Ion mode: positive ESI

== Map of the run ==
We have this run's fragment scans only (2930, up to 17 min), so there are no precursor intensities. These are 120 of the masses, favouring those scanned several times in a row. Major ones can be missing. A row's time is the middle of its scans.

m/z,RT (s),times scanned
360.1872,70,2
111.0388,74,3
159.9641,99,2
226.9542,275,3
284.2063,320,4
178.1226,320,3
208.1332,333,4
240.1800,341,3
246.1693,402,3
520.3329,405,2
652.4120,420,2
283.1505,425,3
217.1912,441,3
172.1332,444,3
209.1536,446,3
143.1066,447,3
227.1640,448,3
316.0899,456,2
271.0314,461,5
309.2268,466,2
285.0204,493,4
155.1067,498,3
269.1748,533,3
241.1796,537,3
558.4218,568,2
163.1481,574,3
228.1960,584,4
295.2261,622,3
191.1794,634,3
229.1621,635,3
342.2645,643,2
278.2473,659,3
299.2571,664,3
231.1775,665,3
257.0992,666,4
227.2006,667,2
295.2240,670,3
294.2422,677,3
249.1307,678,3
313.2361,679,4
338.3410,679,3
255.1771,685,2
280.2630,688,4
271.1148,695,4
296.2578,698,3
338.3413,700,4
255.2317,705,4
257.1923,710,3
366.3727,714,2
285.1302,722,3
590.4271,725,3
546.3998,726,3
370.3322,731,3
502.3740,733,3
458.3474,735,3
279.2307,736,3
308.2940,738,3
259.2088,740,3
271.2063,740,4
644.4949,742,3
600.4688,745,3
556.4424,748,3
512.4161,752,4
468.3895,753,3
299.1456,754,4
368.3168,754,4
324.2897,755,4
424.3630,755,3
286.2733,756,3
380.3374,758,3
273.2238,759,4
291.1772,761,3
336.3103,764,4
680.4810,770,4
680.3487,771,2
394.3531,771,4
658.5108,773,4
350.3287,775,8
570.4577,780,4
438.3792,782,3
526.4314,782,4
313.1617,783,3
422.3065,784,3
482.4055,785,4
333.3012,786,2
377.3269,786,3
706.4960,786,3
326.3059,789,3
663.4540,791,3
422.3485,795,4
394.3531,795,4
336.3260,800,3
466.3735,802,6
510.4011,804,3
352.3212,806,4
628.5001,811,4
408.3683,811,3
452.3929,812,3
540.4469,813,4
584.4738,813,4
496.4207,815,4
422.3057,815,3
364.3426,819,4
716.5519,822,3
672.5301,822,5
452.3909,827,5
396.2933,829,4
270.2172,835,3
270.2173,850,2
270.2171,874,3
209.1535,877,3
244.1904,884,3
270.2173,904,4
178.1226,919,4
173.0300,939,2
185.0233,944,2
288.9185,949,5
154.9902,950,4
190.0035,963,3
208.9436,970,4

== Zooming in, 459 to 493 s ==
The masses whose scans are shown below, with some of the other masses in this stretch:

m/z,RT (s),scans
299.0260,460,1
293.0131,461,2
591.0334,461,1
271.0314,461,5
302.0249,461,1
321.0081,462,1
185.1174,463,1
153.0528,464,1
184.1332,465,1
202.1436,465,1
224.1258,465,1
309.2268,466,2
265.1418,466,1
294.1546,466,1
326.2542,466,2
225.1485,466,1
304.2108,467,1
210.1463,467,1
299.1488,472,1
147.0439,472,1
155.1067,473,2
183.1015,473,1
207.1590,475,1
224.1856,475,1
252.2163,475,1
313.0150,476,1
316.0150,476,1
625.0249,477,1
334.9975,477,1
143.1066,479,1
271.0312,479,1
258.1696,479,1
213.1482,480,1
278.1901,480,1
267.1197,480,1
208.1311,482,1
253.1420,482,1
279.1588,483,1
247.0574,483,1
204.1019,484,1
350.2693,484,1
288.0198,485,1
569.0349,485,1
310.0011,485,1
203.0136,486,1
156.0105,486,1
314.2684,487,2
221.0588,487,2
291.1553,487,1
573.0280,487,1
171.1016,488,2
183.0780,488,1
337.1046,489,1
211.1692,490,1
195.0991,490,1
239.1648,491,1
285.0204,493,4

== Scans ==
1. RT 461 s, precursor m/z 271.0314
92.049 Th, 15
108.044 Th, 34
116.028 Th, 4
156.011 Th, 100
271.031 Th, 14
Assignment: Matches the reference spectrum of sulfamethizole. Formula C9H10N4O2S2, ion [M+H]+, structure Cc1nnc(NS(=O)(=O)c2ccc(N)cc2)s1.
Annotated peaks: 271.031 precursor; 156.011 C6H6NO2S+ (piece *S(=O)(=O)c1ccc(N)cc1); 116.028 C3H6N3S+; 108.044 C6H6NO+; 92.049 C6H6N+ (piece *c1ccc(N)cc1)

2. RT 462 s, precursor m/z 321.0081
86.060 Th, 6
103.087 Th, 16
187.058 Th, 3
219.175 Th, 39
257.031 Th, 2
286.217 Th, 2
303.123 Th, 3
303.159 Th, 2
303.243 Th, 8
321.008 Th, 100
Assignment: The ion is C10H10N4NaO3S2+. Another ion of the same compound would help confirm this.

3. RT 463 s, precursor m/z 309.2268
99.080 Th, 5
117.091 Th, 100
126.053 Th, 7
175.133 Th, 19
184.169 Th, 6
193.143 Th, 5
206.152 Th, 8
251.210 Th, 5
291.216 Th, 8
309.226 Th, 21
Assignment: Likely formula C15H32O6 ([M+H]+, ion C15H33O6+). (p = 0.96). Class: Organooxygen compounds.
Ranked candidates for C15H32O6 [M+H]+: PPG (5), CC(O)COC(C)COC(C)COC(C)COC(C)CO: 0.19; OCCCOCCCOCCCOCCCOCCCO: 0.10; CC(O)COCC(C)OC(C)COCC(C)OC(C)CO: 0.08; CC(O)COC(C)COCC(C)OCC(C)OCC(C)O: 0.05; CC(O)COCC(C)OCC(C)OCC(C)OCC(C)O (in silico): 0.03; not listed: 0.55
Annotated peaks: 309.226 precursor; 291.216 C15H31O5+ (loss of H2O); 193.143 C9H21O4+; 175.133 C9H19O3+; 117.091 C6H13O2+; 99.080 C6H11O+

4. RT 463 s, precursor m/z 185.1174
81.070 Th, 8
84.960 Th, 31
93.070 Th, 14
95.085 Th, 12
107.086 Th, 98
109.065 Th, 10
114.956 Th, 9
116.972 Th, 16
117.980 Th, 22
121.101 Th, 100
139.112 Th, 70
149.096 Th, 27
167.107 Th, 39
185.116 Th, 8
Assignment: The ion is C10H17O3+. (p = 0.99).
Annotated peaks: 185.116 precursor; 167.107 C10H15O2+ (loss of H2O); 149.096 C10H13O+ (loss of 2 H2O); 139.112 C9H15O+ (loss of CH2O2); 121.101 C9H13+ (loss of CH2O2 + H2O); 109.065 C7H9O+ (loss of C3H8O2); 107.086 C8H11+ (loss of C2H6O3); 95.085 C7H11+ (loss of C3H6O3); 93.070 C7H9+ (loss of C3H8O3); 81.070 C6H9+

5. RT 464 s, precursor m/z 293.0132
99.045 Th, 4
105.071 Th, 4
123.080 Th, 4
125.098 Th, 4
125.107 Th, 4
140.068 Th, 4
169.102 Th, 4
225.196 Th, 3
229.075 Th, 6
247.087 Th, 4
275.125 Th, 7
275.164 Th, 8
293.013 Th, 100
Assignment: Appears at about the same time as scan 1, and the two masses fit one molecule, C9H10N4O2S2, as [M+H]+ there and [M+Na]+ here. That would make the ion C9H10N4NaO2S2+.

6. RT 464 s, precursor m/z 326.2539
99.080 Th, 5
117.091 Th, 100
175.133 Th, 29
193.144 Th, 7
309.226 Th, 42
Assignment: Comes out with scan 3, and the two masses fit one molecule, C15H32O6, as [M+H]+ there and [M+NH4]+ here. Tentatively PPG (5), CC(O)COC(C)COC(C)COC(C)COC(C)CO or a related isomer (C15H32O6, [M+NH4]+). (p = 0.57). Class: Organooxygen compounds.
Ranked candidates for C15H32O6 [M+NH4]+: PPG (5), CC(O)COC(C)COC(C)COC(C)COC(C)CO: 0.33; OCCCOCCCOCCCOCCCOCCCO: 0.22; CC(O)COCC(C)OCC(C)OCC(C)OCC(C)O (in silico): 0.06; CC(O)COC(C)COCC(C)OCC(C)OCC(C)O: 0.04; CC(O)COCC(C)OC(C)COCC(C)OC(C)CO: 0.03; not listed: 0.32
Annotated peaks: 309.226 C15H33O6+ (loss of NH3); 193.144 C9H21O4+; 175.133 C9H19O3+; 117.091 C6H13O2+; 99.080 C6H11O+

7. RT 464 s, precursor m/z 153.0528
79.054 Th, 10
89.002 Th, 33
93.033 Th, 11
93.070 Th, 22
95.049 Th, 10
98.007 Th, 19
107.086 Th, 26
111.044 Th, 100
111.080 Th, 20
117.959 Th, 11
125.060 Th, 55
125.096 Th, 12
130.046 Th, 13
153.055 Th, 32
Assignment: Fragments with one fitting formula: 125.060 C7H9O2+, 111.044 C6H7O2+, 93.070 C7H9+, 93.033 C6H5O+, 79.054 C6H7+. Formula: undetermined. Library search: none.

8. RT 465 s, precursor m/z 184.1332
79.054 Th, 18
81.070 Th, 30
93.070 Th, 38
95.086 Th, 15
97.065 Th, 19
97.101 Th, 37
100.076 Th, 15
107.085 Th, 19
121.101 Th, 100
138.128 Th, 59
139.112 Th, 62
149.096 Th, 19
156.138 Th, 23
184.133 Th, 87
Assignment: The ion is C10H18NO2+. (p = 1.00).
Annotated peaks: 184.133 precursor; 156.138 C9H18NO+ (loss of CO); 149.096 C10H13O+ (loss of H2O + NH3); 139.112 C9H15O+ (loss of CH3NO); 138.128 C9H16N+ (loss of CH2O2); 121.101 C9H13+ (loss of CH5NO2); 107.085 C8H11+ (loss of C2H7NO2); 100.076 C5H10NO+ (loss of C5H8O); 97.101 C7H13+ (loss of C3H5NO2); 97.065 C6H9O+ (loss of C4H9NO); 95.086 C7H11+ (loss of C3H7NO2); 93.070 C7H9+ (loss of C3H9NO2); 81.070 C6H9+; 79.054 C6H7+

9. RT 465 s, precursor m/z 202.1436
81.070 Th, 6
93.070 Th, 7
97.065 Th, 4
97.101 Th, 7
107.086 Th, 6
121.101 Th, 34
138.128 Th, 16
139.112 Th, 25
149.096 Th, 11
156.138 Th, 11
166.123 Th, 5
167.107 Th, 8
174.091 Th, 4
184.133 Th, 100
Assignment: Tentatively 10-amino-10-oxodecanoic acid, NC(=O)CCCCCCCCC(=O)O (C10H19NO3, [M+H]+). (p = 0.62). Class: Fatty Acyls.
Ranked candidates for C10H19NO3 [M+H]+: 10-amino-10-oxodecanoic acid, NC(=O)CCCCCCCCC(=O)O: 0.62; 8-amino-3,6-dimethyl-8-oxooctanoic acid, CC(CCC(C)CC(=O)O)CC(N)=O: 0.08; not listed: 0.30
Annotated peaks: 184.133 C10H18NO2+ (loss of H2O); 167.107 C10H15O2+ (loss of H2O + NH3); 166.123 C10H16NO+ (loss of 2 H2O); 156.138 C9H18NO+ (loss of CH2O2); 149.096 C10H13O+ (loss of 2 H2O + NH3); 139.112 C9H15O+ (loss of CH5NO2); 138.128 C9H16N+ (loss of CH2O2 + H2O); 121.101 C9H13+; 107.086 C8H11+; 97.101 C7H13+; 97.065 C6H9O+; 93.070 C7H9+; 81.070 C6H9+

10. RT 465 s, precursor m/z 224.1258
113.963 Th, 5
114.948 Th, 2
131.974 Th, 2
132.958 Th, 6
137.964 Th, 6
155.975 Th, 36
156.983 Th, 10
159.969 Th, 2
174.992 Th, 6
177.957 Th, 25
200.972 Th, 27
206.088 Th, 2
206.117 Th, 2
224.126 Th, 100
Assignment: Appears at about the same time as scan 9, and together they fit one molecule, C10H19NO3, as [M+H]+ there and [M+Na]+ here. That would make the ion C10H19NNaO3+.

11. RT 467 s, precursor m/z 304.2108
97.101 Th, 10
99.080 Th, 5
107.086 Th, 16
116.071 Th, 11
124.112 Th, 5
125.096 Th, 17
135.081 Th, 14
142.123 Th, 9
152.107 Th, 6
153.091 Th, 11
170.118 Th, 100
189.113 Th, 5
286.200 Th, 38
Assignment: Likely formula C15H29NO5 ([M+H]+, ion C15H30NO5+). (p = 0.80).
Ranked candidates for C15H29NO5 [M+H]+: CCOCCOCCOC(=O)CCCCCCCC(N)=O (in silico): 0.13; not listed: 0.87
Annotated peaks: 286.200 C15H28NO4+ (loss of H2O); 189.113 C9H17O4+; 170.118 C9H16NO2+; 153.091 C9H13O2+; 152.107 C9H14NO+; 142.123 C8H16NO+; 135.081 C9H11O+; 125.096 C8H13O+; 124.112 C8H14N+; 116.071 C5H10NO2+; 107.086 C8H11+; 99.080 C6H11O+; 97.101 C7H13+

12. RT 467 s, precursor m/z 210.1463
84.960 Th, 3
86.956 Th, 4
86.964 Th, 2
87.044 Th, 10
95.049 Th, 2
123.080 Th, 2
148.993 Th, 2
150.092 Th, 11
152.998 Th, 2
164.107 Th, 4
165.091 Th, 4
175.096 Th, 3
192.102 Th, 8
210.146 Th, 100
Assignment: The ion is C10H21NNaO2+. Another ion of the same compound would help confirm this.

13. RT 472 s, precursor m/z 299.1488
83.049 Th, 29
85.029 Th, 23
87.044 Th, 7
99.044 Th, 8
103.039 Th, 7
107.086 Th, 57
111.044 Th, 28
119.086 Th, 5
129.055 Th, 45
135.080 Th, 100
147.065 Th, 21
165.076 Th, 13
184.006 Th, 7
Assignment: Likely formula C15H22O6 ([M+H]+, ion C15H23O6+). (p = 0.98).
Ranked candidates for C15H22O6 [M+H]+: Cc1ccc(C2OCC(O)C(C(O)C(O)CO)O2)cc1C: 0.15; Cc1ccc(C2OC(CO)C(O)C(C(O)CO)O2)cc1C: 0.08; Cc1ccc(C2OCC(O)C(C(O)C(O)CO)O2)c(C)c1: 0.06; not listed: 0.71
Annotated peaks: 165.076 C6H13O5+; 147.065 C6H11O4+; 135.080 C9H11O+; 129.055 C6H9O3+; 119.086 C9H11+; 111.044 C6H7O2+; 107.086 C8H11+; 103.039 C4H7O3+; 99.044 C5H7O2+; 87.044 C4H7O2+; 85.029 C4H5O2+; 83.049 C5H7O+

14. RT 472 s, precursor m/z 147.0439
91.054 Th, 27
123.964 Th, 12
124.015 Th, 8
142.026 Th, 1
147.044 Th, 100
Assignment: The ion is C9H7O2+. (p = 0.99).
Annotated peaks: 147.044 precursor; 91.054 C7H7+ (loss of C2O2)

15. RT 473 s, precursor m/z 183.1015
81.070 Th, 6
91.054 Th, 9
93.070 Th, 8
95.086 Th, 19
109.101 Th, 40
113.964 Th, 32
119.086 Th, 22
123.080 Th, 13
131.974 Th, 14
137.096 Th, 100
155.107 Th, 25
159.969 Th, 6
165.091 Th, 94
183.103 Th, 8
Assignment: Likely formula C10H14O3 ([M+H]+, ion C10H15O3+). (p = 0.92).
Annotated peaks: 183.103 precursor; 165.091 C10H13O2+ (loss of H2O); 155.107 C9H15O2+ (loss of CO); 137.096 C9H13O+ (loss of CH2O2); 123.080 C8H11O+ (loss of C2H4O2); 119.086 C9H11+ (loss of CH2O2 + H2O); 109.101 C8H13+ (loss of C2H2O3); 95.086 C7H11+ (loss of C3H4O3); 93.070 C7H9+ (loss of C3H6O3); 91.054 C7H7+ (loss of C3H8O3); 81.070 C6H9+

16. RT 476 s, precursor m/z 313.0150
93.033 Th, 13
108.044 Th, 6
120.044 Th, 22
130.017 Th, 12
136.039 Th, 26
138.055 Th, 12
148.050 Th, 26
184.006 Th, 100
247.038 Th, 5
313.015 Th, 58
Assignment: Likely formula C11H9ClN4O3S ([M+H]+, ion C11H10ClN4O3S+). (p = 1.00). Class: Benzene and substituted derivatives.
Ranked candidates for C11H9ClN4O3S [M+H]+: N-[4-[(6-chloropyridazin-3-yl)sulfamoyl]phenyl]formamide, O=CNc1ccc(S(=O)(=O)Nc2ccc(Cl)nn2)cc1 (in silico): 0.23; not listed: 0.77
Annotated peaks: 313.015 precursor; 247.038 C11H8ClN4O+ (loss of H2O2S); 184.006 C7H6NO3S+; 148.050 C7H6N3O+; 138.055 C7H8NO2+; 136.039 C7H6NO2+; 130.017 C4H5ClN3+; 120.044 C7H6NO+; 108.044 C6H6NO+; 93.033 C6H5O+

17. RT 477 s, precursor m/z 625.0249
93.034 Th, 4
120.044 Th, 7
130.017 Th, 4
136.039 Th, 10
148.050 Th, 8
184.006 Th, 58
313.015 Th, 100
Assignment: Comes out with scan 16, and the two masses fit one molecule, C11H9ClN4O3S, as [M+H]+ there and [2M+H]+ here. The ion is then C22H19Cl2N8O6S2+.
Annotated peaks: 148.050 C7H6N3O+; 130.017 C4H5ClN3+; 120.044 C7H6NO+; 93.034 C6H5O+

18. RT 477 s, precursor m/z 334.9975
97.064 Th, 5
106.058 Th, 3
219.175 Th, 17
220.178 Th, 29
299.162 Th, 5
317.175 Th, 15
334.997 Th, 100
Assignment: Appears at about the same time as scan 16, and together they fit one molecule, C11H9ClN4O3S, as [M+H]+ there and [M+Na]+ here. That would make the ion C11H9ClN4NaO3S+.

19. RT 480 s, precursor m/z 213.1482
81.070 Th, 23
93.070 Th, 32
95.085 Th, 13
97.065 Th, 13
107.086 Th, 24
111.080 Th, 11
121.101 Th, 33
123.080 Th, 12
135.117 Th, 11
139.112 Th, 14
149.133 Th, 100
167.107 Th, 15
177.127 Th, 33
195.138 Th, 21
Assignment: The ion is C12H21O3+. (p = 1.00).
Annotated peaks: 195.138 C12H19O2+ (loss of H2O); 177.127 C12H17O+ (loss of 2 H2O); 167.107 C10H15O2+ (loss of C2H6O); 149.133 C11H17+ (loss of CH2O2 + H2O); 139.112 C9H15O+ (loss of C3H6O2); 135.117 C10H15+ (loss of C2H6O3); 123.080 C8H11O+ (loss of C4H10O2); 121.101 C9H13+ (loss of C3H8O3); 111.080 C7H11O+; 107.086 C8H11+; 97.065 C6H9O+; 95.085 C7H11+; 93.070 C7H9+; 81.070 C6H9+

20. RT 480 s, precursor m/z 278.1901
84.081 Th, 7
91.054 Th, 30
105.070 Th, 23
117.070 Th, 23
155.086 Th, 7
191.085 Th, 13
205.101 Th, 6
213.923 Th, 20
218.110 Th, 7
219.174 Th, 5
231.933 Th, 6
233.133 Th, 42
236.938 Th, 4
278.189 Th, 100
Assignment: The ion is C20H24N+. (p = 1.00). Class: Dibenzocycloheptenes.
Annotated peaks: 278.189 precursor; 233.133 C18H17+ (loss of C2H7N); 218.110 C17H14+•; 205.101 C16H13+ (loss of C4H11N); 191.085 C15H11+ (loss of C5H13N); 155.086 C12H11+; 117.070 C9H9+; 105.070 C8H9+; 91.054 C7H7+; 84.081 C5H10N+

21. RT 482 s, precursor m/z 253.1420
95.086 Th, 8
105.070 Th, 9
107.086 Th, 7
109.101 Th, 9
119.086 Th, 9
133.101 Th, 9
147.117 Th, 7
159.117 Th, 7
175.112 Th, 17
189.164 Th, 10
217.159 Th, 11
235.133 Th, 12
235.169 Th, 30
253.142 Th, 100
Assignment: Tentative composition C14H21O4+. Another ion of the same compound would help confirm this. (p = 0.53).
Annotated peaks: 253.142 precursor; 235.133 C14H19O3+ (loss of H2O); 175.112 C12H15O+ (loss of C2H6O3); 159.117 C12H15+ (loss of C2H6O4); 147.117 C11H15+; 133.101 C10H13+; 119.086 C9H11+; 109.101 C8H13+; 107.086 C8H11+; 105.070 C8H9+; 95.086 C7H11+

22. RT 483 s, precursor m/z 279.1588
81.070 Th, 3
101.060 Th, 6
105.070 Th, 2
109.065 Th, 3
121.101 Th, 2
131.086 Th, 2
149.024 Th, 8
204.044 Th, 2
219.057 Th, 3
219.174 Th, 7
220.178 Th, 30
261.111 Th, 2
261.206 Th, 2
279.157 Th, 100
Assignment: Fragments with one fitting formula: 131.086 C10H11+, 121.101 C9H13+, 105.070 C8H9+, 101.060 C5H9O2+, 81.070 C6H9+. Ranked ion formulas (unconfirmed): C10H24N4O3P+, score 0.25. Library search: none.

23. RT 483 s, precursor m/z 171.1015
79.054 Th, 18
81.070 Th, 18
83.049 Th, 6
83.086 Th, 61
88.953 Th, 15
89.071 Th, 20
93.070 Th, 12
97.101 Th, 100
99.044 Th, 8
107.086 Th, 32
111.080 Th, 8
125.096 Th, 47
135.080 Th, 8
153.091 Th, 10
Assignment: The ion is C9H15O3+. (p = 1.00).
Annotated peaks: 153.091 C9H13O2+ (loss of H2O); 135.080 C9H11O+ (loss of 2 H2O); 125.096 C8H13O+ (loss of CH2O2); 111.080 C7H11O+ (loss of C2H4O2); 107.086 C8H11+ (loss of CH2O2 + H2O); 99.044 C5H7O2+ (loss of C4H8O); 97.101 C7H13+ (loss of C2H2O3); 93.070 C7H9+ (loss of C2H6O3); 83.086 C6H11+ (loss of C3H4O3); 83.049 C5H7O+ (loss of C4H8O2); 81.070 C6H9+ (loss of C3H6O3); 79.054 C6H7+ (loss of C3H8O3)

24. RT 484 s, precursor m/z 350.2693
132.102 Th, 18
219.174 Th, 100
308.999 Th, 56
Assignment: Likely formula C21H35NO3 ([M+H]+, ion C21H36NO3+). (p = 0.99).
Annotated peaks: 219.174 C15H23O+; 132.102 C6H14NO2+

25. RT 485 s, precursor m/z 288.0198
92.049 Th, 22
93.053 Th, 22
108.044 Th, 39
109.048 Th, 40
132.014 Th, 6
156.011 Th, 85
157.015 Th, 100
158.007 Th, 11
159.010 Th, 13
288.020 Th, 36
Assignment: Tentatively Cc1onc(NS(=O)(=O)c2ccc(N)cc2)c1Cl (C10H10ClN3O3S, [M+H]+). (p = 0.65).
Ranked candidates for C10H10ClN3O3S [M+H]+: Cc1onc(NS(=O)(=O)c2ccc(N)cc2)c1Cl: 0.65; not listed: 0.35
Annotated peaks: 288.020 precursor; 159.010 C6H7O3S+; 156.011 C6H6NO2S+; 108.044 C6H6NO+; 92.049 C6H6N+

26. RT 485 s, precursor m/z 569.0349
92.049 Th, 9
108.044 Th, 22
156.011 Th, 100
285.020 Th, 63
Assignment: The ion is C20H19Cl2N8O4S2+. (p = 1.00). Class: Benzene and substituted derivatives.
Annotated peaks: 108.044 C6H6NO+; 92.049 C6H6N+

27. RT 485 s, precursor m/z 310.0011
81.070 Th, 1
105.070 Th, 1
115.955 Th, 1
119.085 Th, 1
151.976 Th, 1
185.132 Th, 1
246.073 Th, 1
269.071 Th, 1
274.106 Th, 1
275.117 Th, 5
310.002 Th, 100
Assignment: Appears at about the same time as scan 25, and the two masses fit one molecule, C10H10ClN3O3S, as [M+H]+ there and [M+Na]+ here. The ion is then C10H10ClN3NaO3S+.

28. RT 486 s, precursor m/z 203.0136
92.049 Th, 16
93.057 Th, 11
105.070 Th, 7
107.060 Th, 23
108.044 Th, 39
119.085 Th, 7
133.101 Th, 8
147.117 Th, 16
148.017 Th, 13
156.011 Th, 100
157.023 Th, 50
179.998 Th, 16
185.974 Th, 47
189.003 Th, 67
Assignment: Fragments with one fitting formula: 108.044 C6H6NO+, 107.060 C6H7N2+. Formula: undetermined. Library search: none.

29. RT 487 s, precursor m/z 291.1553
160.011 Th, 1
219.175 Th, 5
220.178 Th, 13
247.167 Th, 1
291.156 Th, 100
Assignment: Tentative composition C15H24NaO4+. Another ion of the same compound would help confirm this.

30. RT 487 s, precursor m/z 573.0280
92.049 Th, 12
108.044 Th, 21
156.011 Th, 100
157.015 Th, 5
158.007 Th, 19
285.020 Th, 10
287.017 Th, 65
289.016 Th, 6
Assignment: Possibly a dimer of the ion at 287.017. Fragments with one fitting formula: 108.044 C6H6NO+, 92.049 C6H6N+. Formula: undetermined. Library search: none.

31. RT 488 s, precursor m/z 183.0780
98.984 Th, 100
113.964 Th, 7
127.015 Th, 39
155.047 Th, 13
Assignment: Triethyl phosphate, CCOP(=O)(OCC)OCC; C6H15O4P, [M+H]+. No standard was run. (p = 0.98). Class: Organic phosphoric acids and derivatives.
Ranked candidates for C6H15O4P [M+H]+: Triethyl phosphate, CCOP(=O)(OCC)OCC: 0.98; not listed: 0.02
Annotated peaks: 155.047 C4H12O4P+ (loss of C2H4); 127.015 C2H8O4P+ (loss of C4H8); 98.984 H4O4P+ (loss of C6H12)

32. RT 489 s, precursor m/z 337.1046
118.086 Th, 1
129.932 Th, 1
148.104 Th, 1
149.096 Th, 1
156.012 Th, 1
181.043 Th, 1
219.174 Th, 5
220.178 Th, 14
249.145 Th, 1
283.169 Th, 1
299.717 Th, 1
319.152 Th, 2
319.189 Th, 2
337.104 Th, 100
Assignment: Tentative composition C18H18NaO5+. Another ion of the same compound would help confirm this.

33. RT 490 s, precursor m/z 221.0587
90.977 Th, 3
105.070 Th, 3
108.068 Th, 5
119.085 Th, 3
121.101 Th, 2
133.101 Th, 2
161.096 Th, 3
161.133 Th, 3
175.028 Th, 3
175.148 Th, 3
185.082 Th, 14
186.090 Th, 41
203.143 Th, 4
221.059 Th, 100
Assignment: Likely formula C10H9ClN4 ([M+H]+, ion C10H10ClN4+). (p = 0.83).
Annotated peaks: 221.059 precursor; 186.090 C10H10N4+•; 185.082 C10H9N4+ (loss of HCl); 108.068 C6H8N2+•; 105.070 C8H9+

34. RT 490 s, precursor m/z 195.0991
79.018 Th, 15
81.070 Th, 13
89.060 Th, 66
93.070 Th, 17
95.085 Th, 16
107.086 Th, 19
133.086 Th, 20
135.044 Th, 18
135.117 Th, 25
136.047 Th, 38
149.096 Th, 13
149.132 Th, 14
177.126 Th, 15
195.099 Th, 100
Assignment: Tentative composition C9H16NaO3+. (p = 0.65).
Annotated peaks: 195.099 precursor; 133.086 C6H13O3+ (loss of C3H3Na); 107.086 C8H11+; 95.085 C7H11+; 93.070 C7H9+; 89.060 C4H9O2+; 81.070 C6H9+; 79.018 C5H3O+

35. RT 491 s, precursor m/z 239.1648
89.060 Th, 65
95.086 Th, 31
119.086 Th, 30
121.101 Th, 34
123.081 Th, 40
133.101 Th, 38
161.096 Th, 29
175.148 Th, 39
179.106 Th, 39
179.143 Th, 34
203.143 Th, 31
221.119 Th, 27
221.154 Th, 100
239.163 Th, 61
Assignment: The ion is C14H23O3+. (p = 1.00).
Annotated peaks: 239.163 precursor; 221.154 C14H21O2+ (loss of H2O); 203.143 C14H19O+ (loss of 2 H2O); 179.143 C12H19O+ (loss of C2H4O2); 179.106 C11H15O2+ (loss of C3H8O); 175.148 C13H19+ (loss of CH2O2 + H2O); 161.096 C11H13O+; 133.101 C10H13+; 123.081 C8H11O+; 121.101 C9H13+; 119.086 C9H11+; 95.086 C7H11+

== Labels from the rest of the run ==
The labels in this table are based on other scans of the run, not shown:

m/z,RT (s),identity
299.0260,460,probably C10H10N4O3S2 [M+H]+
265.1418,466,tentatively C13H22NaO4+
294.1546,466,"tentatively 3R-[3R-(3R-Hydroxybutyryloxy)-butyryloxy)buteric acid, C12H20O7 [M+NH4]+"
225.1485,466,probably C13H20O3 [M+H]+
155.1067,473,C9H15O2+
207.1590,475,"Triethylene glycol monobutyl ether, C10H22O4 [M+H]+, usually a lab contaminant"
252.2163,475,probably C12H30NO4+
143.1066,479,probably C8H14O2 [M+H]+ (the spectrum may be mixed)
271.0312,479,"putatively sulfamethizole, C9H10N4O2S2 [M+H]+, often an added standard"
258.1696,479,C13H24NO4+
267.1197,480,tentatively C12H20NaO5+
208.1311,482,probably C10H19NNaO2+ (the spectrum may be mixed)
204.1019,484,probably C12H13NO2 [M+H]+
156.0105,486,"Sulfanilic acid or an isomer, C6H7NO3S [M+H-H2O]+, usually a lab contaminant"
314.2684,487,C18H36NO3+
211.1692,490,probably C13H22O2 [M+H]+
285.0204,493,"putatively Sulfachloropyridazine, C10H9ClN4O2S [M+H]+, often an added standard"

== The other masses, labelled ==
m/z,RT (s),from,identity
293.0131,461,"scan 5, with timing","probably [M+Na]+ of the molecule that gives 271.0314 (putatively sulfamethizole), often an added standard"
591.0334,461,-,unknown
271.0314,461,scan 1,"putatively sulfamethizole, C9H10N4O2S2 [M+H]+, often an added standard"
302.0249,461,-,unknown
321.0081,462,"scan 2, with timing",probably [M+Na]+ of the molecule that gives 299.0260 (C10H10N4O3S2)
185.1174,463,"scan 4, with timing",probably [M+H-NH3]+ of the molecule that gives 202.1436 (tentatively 10-amino-10-oxodecanoic acid)
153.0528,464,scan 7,unknown
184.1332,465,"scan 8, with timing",probably [M+H-H2O]+ of the molecule that gives 202.1436 (tentatively 10-amino-10-oxodecanoic acid)
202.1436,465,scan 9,"tentatively 10-amino-10-oxodecanoic acid, C10H19NO3 [M+H]+"
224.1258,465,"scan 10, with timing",probably [M+Na]+ of the molecule that gives 202.1436 (tentatively 10-amino-10-oxodecanoic acid)
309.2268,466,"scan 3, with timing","probably [M+H]+ of the molecule that gives 326.2542 (tentatively PPG (5) or an isomer), usually a lab contaminant"
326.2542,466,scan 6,"tentatively PPG (5) or an isomer, C15H32O6 [M+NH4]+, usually a lab contaminant"
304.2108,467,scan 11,probably C15H29NO5 [M+H]+
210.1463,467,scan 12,probably C10H21NNaO2+
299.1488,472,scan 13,probably C15H22O6 [M+H]+
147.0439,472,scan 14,C9H7O2+
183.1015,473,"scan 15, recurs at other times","probably C10H14O3 [M+H]+ (perhaps background, or a peak's tail)"
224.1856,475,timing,"probably [M+NH4]+ of the molecule that gives 207.1590 (Triethylene glycol monobutyl ether), usually a lab contaminant"
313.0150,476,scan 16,probably C11H9ClN4O3S [M+H]+
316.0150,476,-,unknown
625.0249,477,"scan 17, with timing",probably [2M+H]+ of the molecule that gives 313.0150 (C11H9ClN4O3S)
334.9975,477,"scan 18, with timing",probably [M+Na]+ of the molecule that gives 313.0150 (C11H9ClN4O3S)
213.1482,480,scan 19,C12H21O3+
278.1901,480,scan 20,C20H24N+
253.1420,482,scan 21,tentatively C14H21O4+
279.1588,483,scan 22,unknown
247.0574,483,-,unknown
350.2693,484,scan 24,probably C21H35NO3 [M+H]+
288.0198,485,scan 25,"tentatively Cc1onc(NS(=O)(=O)c2ccc(N)cc2)c1Cl, C10H10ClN3O3S [M+H]+, often an added standard"
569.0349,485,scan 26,C20H19Cl2N8O4S2+
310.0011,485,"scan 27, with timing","probably [M+Na]+ of the molecule that gives 288.0198 (tentatively Cc1onc(NS(=O)(=O)c2ccc(N)cc2)c1Cl), often an added standard"
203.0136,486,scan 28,unknown
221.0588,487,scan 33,probably C10H9ClN4 [M+H]+
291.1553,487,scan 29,tentatively C15H24NaO4+
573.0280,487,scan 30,unknown
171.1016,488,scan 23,C9H15O3+
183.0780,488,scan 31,"Triethyl phosphate, C6H15O4P [M+H]+, usually a lab contaminant"
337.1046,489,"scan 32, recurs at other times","tentatively C18H18NaO5+ (perhaps background, or a peak's tail)"
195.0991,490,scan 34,tentatively C9H16NaO3+
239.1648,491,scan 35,C14H23O3+

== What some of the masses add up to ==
- At 460 s, 2 masses probably come from one molecule, C10H10N4O3S2: 299.0260 [M+H]+ and 321.0081 [M+Na]+.
- At 461 s, 2 masses probably come from one molecule, putatively sulfamethizole (C9H10N4O2S2), often an added standard: 271.0314 [M+H]+ and 293.0131 [M+Na]+.
- At 465 s, 4 masses probably come from one molecule, tentatively 10-amino-10-oxodecanoic acid (C10H19NO3): 202.1436 [M+H]+, 224.1258 [M+Na]+, 184.1332 [M+H-H2O]+ and 185.1174 [M+H-NH3]+.
- At 466 s, 2 masses probably come from one molecule, tentatively PPG (5) or an isomer (C15H32O6), usually a lab contaminant: 326.2542 [M+NH4]+ and 309.2268 [M+H]+.
- At 475 s, 2 masses probably come from one molecule, Triethylene glycol monobutyl ether (C10H22O4), usually a lab contaminant: 207.1590 [M+H]+ and 224.1856 [M+NH4]+.
- At 476 s, 3 masses probably come from one molecule, C11H9ClN4O3S: 313.0150 [M+H]+, 334.9975 [M+Na]+ and 625.0249 [2M+H]+.
- At 485 s, 2 masses probably come from one molecule, tentatively Cc1onc(NS(=O)(=O)c2ccc(N)cc2)c1Cl (C10H10ClN3O3S), often an added standard: 288.0198 [M+H]+ and 310.0011 [M+Na]+.